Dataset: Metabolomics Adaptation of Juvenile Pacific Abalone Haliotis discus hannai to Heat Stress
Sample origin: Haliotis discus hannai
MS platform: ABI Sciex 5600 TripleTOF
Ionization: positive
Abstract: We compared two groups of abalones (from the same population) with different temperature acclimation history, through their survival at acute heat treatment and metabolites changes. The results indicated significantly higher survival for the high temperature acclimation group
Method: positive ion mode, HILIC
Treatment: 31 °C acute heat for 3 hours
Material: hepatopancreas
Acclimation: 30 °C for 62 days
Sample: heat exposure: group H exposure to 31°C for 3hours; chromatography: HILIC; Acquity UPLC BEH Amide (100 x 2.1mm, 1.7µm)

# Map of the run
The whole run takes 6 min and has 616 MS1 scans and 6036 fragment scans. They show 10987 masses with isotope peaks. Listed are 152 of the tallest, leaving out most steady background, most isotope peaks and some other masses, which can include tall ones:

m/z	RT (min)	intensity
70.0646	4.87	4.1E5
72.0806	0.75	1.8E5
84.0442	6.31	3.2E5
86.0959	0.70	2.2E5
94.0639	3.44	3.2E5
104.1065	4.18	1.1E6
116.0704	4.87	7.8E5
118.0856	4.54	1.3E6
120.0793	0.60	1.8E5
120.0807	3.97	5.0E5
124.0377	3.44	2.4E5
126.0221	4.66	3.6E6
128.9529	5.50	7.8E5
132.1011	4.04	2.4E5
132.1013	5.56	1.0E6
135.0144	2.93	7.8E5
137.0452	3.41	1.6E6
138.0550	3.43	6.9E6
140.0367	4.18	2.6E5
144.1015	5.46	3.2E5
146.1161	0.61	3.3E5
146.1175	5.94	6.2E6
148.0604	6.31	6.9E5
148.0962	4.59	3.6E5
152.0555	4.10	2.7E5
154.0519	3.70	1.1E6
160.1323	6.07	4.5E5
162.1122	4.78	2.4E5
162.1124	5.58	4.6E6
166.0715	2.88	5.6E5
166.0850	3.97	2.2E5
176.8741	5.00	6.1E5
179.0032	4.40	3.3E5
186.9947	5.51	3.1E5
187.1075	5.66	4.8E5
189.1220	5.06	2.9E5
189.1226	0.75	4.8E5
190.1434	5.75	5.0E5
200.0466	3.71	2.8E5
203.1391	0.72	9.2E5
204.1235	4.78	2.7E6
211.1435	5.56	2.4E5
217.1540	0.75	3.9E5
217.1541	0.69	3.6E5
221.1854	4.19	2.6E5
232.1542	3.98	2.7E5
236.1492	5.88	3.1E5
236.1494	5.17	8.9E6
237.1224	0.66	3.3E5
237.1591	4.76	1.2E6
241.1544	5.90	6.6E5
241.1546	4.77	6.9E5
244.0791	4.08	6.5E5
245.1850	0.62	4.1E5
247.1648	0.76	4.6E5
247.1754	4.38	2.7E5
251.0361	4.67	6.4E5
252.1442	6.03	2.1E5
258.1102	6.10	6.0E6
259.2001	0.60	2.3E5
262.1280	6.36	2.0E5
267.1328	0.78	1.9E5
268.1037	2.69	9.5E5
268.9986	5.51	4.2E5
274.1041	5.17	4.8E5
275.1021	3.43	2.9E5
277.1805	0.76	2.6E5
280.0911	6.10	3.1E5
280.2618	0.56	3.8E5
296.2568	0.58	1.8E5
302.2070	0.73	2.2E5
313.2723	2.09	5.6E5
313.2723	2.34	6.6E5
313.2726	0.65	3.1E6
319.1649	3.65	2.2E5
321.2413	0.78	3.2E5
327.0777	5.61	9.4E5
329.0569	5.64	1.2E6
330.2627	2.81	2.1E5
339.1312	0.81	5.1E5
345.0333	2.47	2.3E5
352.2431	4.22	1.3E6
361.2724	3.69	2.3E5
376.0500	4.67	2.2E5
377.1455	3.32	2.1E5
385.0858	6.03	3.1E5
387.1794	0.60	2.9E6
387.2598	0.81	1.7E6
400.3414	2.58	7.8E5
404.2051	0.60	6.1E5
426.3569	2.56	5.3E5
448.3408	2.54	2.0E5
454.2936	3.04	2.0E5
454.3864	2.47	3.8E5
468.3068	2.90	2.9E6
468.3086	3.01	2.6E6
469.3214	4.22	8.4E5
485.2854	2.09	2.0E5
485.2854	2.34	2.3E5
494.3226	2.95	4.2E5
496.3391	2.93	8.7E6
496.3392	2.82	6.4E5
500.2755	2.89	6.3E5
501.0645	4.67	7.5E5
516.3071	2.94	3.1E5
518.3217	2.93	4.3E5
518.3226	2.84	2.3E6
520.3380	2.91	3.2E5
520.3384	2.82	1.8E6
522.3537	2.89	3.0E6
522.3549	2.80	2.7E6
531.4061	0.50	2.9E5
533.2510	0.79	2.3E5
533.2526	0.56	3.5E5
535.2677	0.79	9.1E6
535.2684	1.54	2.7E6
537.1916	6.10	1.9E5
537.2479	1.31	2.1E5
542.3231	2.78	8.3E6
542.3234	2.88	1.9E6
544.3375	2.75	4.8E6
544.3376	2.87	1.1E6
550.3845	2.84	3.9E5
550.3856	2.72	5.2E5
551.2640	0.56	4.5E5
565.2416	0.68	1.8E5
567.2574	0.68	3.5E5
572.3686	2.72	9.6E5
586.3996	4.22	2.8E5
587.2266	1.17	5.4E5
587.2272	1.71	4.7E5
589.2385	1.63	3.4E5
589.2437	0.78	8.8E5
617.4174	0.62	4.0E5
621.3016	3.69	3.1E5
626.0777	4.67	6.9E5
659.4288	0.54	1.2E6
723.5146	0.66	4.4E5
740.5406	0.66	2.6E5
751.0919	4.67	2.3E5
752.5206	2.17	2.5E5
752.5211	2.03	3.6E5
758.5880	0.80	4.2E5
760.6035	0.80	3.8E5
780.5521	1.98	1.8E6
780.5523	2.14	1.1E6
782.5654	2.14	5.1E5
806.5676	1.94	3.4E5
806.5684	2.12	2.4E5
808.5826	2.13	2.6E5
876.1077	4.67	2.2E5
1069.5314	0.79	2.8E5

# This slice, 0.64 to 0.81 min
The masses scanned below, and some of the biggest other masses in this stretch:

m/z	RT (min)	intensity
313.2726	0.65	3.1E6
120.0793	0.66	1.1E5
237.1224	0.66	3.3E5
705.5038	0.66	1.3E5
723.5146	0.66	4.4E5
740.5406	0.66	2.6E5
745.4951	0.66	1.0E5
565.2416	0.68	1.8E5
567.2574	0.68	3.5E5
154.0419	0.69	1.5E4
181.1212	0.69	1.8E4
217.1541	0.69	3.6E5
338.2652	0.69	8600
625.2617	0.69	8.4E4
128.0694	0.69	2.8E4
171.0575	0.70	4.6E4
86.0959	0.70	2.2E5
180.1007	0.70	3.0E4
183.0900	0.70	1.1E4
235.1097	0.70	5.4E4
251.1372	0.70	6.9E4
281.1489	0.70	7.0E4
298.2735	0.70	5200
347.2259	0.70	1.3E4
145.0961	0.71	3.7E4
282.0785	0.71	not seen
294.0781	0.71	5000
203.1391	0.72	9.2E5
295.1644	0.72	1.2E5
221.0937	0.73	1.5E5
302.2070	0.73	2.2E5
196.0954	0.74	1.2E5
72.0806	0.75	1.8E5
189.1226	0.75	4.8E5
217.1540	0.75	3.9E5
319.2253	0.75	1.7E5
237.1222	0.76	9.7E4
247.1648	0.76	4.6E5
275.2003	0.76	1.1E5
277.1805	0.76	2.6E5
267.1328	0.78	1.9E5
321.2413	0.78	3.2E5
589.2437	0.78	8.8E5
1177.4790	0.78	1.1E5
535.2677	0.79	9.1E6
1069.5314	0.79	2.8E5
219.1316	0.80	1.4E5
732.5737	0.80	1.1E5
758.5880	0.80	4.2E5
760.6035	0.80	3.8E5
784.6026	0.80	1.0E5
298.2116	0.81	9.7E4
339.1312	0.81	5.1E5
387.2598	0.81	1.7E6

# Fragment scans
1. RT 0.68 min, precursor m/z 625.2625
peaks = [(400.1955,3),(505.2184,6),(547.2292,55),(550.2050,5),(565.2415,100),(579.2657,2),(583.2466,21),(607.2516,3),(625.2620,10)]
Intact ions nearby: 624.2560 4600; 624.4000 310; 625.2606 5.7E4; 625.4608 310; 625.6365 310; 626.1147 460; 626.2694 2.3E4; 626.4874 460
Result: Tentative formulas, best first: C22H45N2O18+, score 0.08. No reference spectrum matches.

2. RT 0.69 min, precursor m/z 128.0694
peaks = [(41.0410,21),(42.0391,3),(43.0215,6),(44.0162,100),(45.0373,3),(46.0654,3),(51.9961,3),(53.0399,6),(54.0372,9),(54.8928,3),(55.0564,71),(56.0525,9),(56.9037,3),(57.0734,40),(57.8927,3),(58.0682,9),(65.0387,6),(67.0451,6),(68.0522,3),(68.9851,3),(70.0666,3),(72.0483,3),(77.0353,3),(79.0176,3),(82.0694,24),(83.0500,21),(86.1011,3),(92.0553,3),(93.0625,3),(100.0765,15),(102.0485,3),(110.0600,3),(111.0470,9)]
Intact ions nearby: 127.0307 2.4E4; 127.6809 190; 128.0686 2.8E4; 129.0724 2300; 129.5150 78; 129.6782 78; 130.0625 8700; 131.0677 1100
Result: Ion C6H10NO2+, likely [M+H]+ of C6H9NO2; structure open. Much of the strong signal is not assigned to this ion.

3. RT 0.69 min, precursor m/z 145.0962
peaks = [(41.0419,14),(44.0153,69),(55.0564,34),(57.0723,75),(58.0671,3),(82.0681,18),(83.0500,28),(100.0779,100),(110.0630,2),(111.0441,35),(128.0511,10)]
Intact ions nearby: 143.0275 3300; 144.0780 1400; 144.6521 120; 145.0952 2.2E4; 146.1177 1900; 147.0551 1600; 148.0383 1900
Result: Tentatively Adipamide, NC(=O)CCCCC(N)=O or a related isomer (C6H12N2O2, [M+H]+). Much of the strong signal is not assigned to this ion.

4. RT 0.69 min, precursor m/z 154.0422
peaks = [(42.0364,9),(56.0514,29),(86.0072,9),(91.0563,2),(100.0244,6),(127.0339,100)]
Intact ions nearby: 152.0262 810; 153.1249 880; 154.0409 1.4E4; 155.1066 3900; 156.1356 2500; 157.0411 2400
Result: Neutral losses: HCN to 127.0339. Tentative formulas, best first: C6H8N3S+, score 0.36. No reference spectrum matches.

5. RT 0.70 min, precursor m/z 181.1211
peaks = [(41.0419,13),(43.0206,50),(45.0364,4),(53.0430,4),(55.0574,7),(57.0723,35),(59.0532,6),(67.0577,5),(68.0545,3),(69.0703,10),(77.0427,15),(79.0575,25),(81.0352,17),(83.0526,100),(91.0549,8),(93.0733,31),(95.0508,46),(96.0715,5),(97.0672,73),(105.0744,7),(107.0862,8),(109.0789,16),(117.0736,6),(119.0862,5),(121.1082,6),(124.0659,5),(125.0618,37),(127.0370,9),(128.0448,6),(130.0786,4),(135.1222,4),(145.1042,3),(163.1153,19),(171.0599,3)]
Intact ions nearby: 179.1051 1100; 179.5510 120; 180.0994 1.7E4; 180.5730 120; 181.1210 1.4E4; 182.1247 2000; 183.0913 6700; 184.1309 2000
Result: Fragments with one fitting formula: 69.0703 C5H9+. No confident formula. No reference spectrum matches.

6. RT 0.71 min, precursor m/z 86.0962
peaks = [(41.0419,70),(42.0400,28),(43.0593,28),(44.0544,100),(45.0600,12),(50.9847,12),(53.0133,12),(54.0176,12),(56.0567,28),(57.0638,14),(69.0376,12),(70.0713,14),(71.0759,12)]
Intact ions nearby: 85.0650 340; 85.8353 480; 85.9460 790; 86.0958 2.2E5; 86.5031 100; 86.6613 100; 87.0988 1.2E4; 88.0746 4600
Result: Tentative composition C5H12N+. Possibly formed in the source. Much of the strong signal is not assigned to this ion.

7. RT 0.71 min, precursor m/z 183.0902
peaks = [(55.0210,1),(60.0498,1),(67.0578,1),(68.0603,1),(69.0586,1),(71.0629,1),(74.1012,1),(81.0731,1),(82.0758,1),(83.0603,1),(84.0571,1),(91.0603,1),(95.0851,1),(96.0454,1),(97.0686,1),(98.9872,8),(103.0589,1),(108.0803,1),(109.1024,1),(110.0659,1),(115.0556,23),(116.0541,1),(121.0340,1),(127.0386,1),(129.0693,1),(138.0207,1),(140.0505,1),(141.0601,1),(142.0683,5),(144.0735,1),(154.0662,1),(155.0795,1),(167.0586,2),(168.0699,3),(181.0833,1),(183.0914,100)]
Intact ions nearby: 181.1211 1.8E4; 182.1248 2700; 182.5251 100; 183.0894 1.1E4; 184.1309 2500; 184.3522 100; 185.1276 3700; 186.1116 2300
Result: [M+H]+ of C12H10N2; best candidate, uncertain: Harman, Cc1nccc2c1[nH]c1ccccc12.
Candidates for C12H10N2 [M+H]+, with the chance of each: Harman, Cc1nccc2c1[nH]c1ccccc12 0.58; Marinoquinoline A, Cc1nc2ccccc2c2cc[nH]c12 0.05; Marinoquinoline J, Cn1cc2nccc-2c2ccccc21 0.04; other 0.33
Peak assignments: 83.0603 = C4H7N2+; 115.0556 = C9H7+ loss of C3H4N2; 183.0914 = C12H11N2+ precursor

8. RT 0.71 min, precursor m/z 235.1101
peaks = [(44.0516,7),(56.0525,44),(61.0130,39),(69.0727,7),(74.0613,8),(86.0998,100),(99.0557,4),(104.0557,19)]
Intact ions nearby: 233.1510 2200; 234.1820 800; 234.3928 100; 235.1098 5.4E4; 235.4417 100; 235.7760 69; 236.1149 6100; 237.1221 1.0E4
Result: Composition C9H19N2O3S+; not identified further. This scan alone may not settle the call. Much of the strong signal is not assigned to this ion.

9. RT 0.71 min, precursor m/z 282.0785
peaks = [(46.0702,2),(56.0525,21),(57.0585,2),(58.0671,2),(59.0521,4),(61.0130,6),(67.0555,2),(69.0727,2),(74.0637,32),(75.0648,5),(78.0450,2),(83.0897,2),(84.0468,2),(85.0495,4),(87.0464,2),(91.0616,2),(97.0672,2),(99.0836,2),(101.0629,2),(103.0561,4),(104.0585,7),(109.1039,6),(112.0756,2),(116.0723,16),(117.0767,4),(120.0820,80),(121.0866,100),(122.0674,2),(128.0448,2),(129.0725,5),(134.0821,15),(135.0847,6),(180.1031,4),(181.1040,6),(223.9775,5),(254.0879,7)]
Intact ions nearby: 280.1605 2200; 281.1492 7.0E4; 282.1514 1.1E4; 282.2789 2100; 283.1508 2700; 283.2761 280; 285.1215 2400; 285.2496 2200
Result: Tentative composition C13H16NO4S+.

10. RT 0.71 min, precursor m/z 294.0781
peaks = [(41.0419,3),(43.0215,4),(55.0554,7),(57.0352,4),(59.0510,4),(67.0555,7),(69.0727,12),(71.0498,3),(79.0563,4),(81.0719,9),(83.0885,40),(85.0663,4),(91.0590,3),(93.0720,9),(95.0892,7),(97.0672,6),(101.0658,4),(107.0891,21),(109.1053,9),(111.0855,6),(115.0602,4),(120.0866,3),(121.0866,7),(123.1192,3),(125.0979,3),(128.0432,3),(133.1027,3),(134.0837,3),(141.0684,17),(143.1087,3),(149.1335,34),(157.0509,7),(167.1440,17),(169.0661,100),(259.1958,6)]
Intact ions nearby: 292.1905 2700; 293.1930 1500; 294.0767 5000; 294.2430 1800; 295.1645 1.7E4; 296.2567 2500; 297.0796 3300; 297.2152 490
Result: Fragments with one fitting formula: 121.0866 C5H13O3+, 93.0720 C7H9+, 81.0719 C6H9+, 67.0555 C5H7+, 55.0554 C4H7+. No confident formula. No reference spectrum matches.

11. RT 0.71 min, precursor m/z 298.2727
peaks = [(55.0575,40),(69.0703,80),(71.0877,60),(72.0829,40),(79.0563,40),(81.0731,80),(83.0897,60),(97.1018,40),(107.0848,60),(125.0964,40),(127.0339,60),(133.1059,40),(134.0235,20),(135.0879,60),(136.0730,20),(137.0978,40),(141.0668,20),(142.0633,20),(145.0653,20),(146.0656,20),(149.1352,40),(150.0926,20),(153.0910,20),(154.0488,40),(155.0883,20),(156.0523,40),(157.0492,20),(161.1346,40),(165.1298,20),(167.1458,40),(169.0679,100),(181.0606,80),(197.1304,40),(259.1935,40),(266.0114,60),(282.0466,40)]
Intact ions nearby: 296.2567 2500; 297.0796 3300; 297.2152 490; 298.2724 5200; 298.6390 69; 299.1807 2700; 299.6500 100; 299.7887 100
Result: Tentative composition C18H36NO2+. Much of the strong signal is not assigned to this ion.

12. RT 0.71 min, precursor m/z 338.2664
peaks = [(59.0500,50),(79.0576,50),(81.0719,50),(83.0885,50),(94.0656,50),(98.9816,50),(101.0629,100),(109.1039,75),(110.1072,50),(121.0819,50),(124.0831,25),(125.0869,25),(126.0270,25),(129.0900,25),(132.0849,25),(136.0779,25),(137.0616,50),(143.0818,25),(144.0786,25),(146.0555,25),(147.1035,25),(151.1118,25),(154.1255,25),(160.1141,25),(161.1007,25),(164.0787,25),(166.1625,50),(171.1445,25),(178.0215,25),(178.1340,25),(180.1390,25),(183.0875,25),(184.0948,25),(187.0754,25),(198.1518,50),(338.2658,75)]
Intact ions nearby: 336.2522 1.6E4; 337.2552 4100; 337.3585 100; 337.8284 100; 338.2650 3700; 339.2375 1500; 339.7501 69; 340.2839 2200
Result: Fragments with one fitting formula: 81.0719 C6H9+, 59.0500 C3H7O+. No confident formula. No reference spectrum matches.

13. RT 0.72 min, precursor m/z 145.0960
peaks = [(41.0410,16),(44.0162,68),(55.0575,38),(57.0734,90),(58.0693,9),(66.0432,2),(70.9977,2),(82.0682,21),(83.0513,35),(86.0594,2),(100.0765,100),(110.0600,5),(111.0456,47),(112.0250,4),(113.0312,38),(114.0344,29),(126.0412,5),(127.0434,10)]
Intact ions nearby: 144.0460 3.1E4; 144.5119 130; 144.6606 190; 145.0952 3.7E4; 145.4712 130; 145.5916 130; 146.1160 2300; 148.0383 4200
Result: Tentatively Adipamide, NC(=O)CCCCC(N)=O or a related isomer (C6H12N2O2, [M+H]+). Much of the strong signal is not assigned to this ion.

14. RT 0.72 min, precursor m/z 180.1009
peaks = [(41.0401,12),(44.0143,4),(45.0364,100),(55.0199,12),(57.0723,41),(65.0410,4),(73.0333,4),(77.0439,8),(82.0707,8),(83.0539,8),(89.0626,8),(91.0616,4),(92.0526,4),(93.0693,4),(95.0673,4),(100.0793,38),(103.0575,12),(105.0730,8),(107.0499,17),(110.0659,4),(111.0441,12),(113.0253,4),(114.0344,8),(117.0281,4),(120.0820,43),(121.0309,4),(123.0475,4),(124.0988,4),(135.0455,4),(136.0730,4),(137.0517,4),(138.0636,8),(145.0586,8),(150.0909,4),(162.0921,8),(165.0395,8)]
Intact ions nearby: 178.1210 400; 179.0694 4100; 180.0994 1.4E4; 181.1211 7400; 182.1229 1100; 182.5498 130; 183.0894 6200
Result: Ion C10H14NO2+, likely [M+H]+ of C10H13NO2; structure open. Much of the strong signal is not assigned to this ion.

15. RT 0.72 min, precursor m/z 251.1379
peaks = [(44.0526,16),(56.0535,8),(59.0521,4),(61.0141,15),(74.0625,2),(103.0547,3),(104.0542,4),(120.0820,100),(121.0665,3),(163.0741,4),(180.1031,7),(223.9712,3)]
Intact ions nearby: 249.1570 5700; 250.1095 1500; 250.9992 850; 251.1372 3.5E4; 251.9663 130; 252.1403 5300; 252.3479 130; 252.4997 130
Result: Tentatively COC(=O)C(Cc1ccccc1)NC(=O)C(C)N or a related isomer (C13H18N2O3, [M+H]+). Class: Carboxylic acids and derivatives.
Peak assignments: 120.0820 = C8H10N+; 180.1031 = C10H14NO2+ loss of C3H5NO

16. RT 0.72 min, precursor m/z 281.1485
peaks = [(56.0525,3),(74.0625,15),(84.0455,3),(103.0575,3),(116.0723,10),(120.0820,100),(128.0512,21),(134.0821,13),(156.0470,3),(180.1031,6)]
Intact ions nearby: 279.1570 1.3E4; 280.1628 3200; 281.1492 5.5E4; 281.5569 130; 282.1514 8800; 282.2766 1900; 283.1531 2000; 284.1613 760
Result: Ion C14H21N2O4+, likely [M+H]+ of C14H20N2O4; structure open. Class: Carboxylic acids and derivatives.
Candidates for C14H20N2O4 [M+H]+, with the chance of each: COC(=O)C(NC(=O)C(N)Cc1ccccc1)C(C)O (in silico) 0.21; other 0.79
Peak assignments: 116.0723 = C5H10NO2+; 120.0820 = C8H10N+; 128.0512 = C9H6N+; 134.0821 = C5H12NO3+; 180.1031 = C10H14NO2+

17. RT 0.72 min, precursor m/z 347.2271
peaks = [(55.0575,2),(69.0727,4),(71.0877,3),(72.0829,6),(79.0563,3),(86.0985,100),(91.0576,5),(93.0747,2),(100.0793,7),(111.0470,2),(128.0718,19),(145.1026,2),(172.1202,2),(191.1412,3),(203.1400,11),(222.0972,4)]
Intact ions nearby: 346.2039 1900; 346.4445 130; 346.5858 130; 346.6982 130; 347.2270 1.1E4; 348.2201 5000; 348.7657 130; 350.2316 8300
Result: Fragments with one fitting formula: 86.0985 C5H12N+, 72.0829 C4H10N+. Tentative formulas, best first: C15H31N4O5+, score 0.16. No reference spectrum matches.

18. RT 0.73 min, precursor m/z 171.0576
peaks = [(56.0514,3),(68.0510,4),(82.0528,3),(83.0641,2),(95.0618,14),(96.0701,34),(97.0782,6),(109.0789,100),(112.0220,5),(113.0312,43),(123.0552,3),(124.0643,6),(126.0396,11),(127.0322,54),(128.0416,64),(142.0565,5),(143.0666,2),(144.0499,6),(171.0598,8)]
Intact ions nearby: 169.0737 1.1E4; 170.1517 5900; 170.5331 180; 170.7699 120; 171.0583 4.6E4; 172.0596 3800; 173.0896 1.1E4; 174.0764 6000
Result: Fragments with one fitting formula: 97.0782 C5H9N2+, 95.0618 C5H7N2+. No confident formula. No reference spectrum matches.

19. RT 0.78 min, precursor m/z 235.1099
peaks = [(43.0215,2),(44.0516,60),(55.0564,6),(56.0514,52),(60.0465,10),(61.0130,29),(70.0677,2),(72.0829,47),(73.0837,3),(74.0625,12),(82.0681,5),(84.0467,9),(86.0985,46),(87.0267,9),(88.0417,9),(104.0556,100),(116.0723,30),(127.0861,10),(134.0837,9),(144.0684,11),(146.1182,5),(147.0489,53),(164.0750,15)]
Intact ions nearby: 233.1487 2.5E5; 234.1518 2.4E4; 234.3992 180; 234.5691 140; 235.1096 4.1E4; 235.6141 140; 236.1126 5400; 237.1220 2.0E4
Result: Ion C9H19N2O3S+, likely [M+H]+ of C9H18N2O3S; structure open. Class: Carboxylic acids and derivatives.
Peak assignments: 56.0514 = C3H6N+; 72.0829 = C4H10N+; 86.0985 = C5H12N+; 87.0267 = C4H7S+; 116.0723 = C5H10NO2+; 127.0861 = C6H11N2O+; 134.0837 = C5H12NO3+; 146.1182 = C7H16NO2+ loss of C2H3NOS; 147.0489 = C6H11O2S+ loss of C3H8N2O; 164.0750 = C6H14NO2S+ loss of C3H5NO

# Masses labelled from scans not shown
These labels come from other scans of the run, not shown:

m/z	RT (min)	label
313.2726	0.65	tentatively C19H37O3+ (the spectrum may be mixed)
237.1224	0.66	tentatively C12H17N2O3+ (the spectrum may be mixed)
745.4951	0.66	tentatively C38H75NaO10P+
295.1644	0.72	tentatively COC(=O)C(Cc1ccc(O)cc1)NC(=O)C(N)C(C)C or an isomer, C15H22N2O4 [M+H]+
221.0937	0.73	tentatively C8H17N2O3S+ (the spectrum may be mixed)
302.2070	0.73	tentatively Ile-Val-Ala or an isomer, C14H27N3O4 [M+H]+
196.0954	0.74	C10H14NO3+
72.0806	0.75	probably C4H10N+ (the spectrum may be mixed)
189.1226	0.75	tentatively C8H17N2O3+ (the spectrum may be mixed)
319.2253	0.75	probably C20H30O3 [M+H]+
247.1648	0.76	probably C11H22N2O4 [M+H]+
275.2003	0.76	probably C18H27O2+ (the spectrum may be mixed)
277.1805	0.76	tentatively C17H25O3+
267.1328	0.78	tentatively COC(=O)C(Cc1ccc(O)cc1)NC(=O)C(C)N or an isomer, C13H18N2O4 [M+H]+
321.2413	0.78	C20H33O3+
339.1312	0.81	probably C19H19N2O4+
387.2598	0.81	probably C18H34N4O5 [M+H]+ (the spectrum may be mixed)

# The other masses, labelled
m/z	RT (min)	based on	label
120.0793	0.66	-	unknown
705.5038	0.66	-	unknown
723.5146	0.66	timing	probably [M+H]+ of the molecule that gives 745.4951 (tentatively C38H75O10P)
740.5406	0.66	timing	probably [M+NH4]+ of the molecule that gives 745.4951 (tentatively C38H75O10P)
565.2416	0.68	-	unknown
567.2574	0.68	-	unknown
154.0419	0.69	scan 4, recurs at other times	unknown (perhaps background, or a peak's tail)
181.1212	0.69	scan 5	unknown
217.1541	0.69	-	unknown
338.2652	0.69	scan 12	unknown
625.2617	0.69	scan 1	unknown
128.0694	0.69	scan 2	probably C6H9NO2 [M+H]+ (the spectrum may be mixed)
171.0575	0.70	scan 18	unknown
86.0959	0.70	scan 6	tentatively C5H12N+ (the spectrum may be mixed)
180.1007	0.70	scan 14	probably C10H13NO2 [M+H]+ (the spectrum may be mixed)
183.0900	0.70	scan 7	tentatively Harman, C12H10N2 [M+H]+
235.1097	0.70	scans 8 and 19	probably C9H18N2O3S [M+H]+
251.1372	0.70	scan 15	tentatively COC(=O)C(Cc1ccccc1)NC(=O)C(C)N or an isomer, C13H18N2O3 [M+H]+
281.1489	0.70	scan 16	probably C14H20N2O4 [M+H]+
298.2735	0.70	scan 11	tentatively C18H36NO2+ (the spectrum may be mixed)
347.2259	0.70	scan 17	unknown
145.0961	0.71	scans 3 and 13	tentatively Adipamide or an isomer, C6H12N2O2 [M+H]+ (the spectrum may be mixed)
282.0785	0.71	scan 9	tentatively C13H16NO4S+ (not in the survey scan, so doubtful)
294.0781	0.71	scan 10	unknown
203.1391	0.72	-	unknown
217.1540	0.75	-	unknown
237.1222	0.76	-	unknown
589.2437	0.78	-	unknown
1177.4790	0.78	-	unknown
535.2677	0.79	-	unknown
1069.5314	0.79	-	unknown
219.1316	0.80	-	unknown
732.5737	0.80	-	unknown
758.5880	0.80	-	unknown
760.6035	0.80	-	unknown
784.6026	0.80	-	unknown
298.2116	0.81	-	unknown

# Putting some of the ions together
- At 0.66 min, 3 masses probably come from one molecule, C38H75O10P: 745.4951 [M+Na]+, 723.5146 [M+H]+ and 740.5406 [M+NH4]+.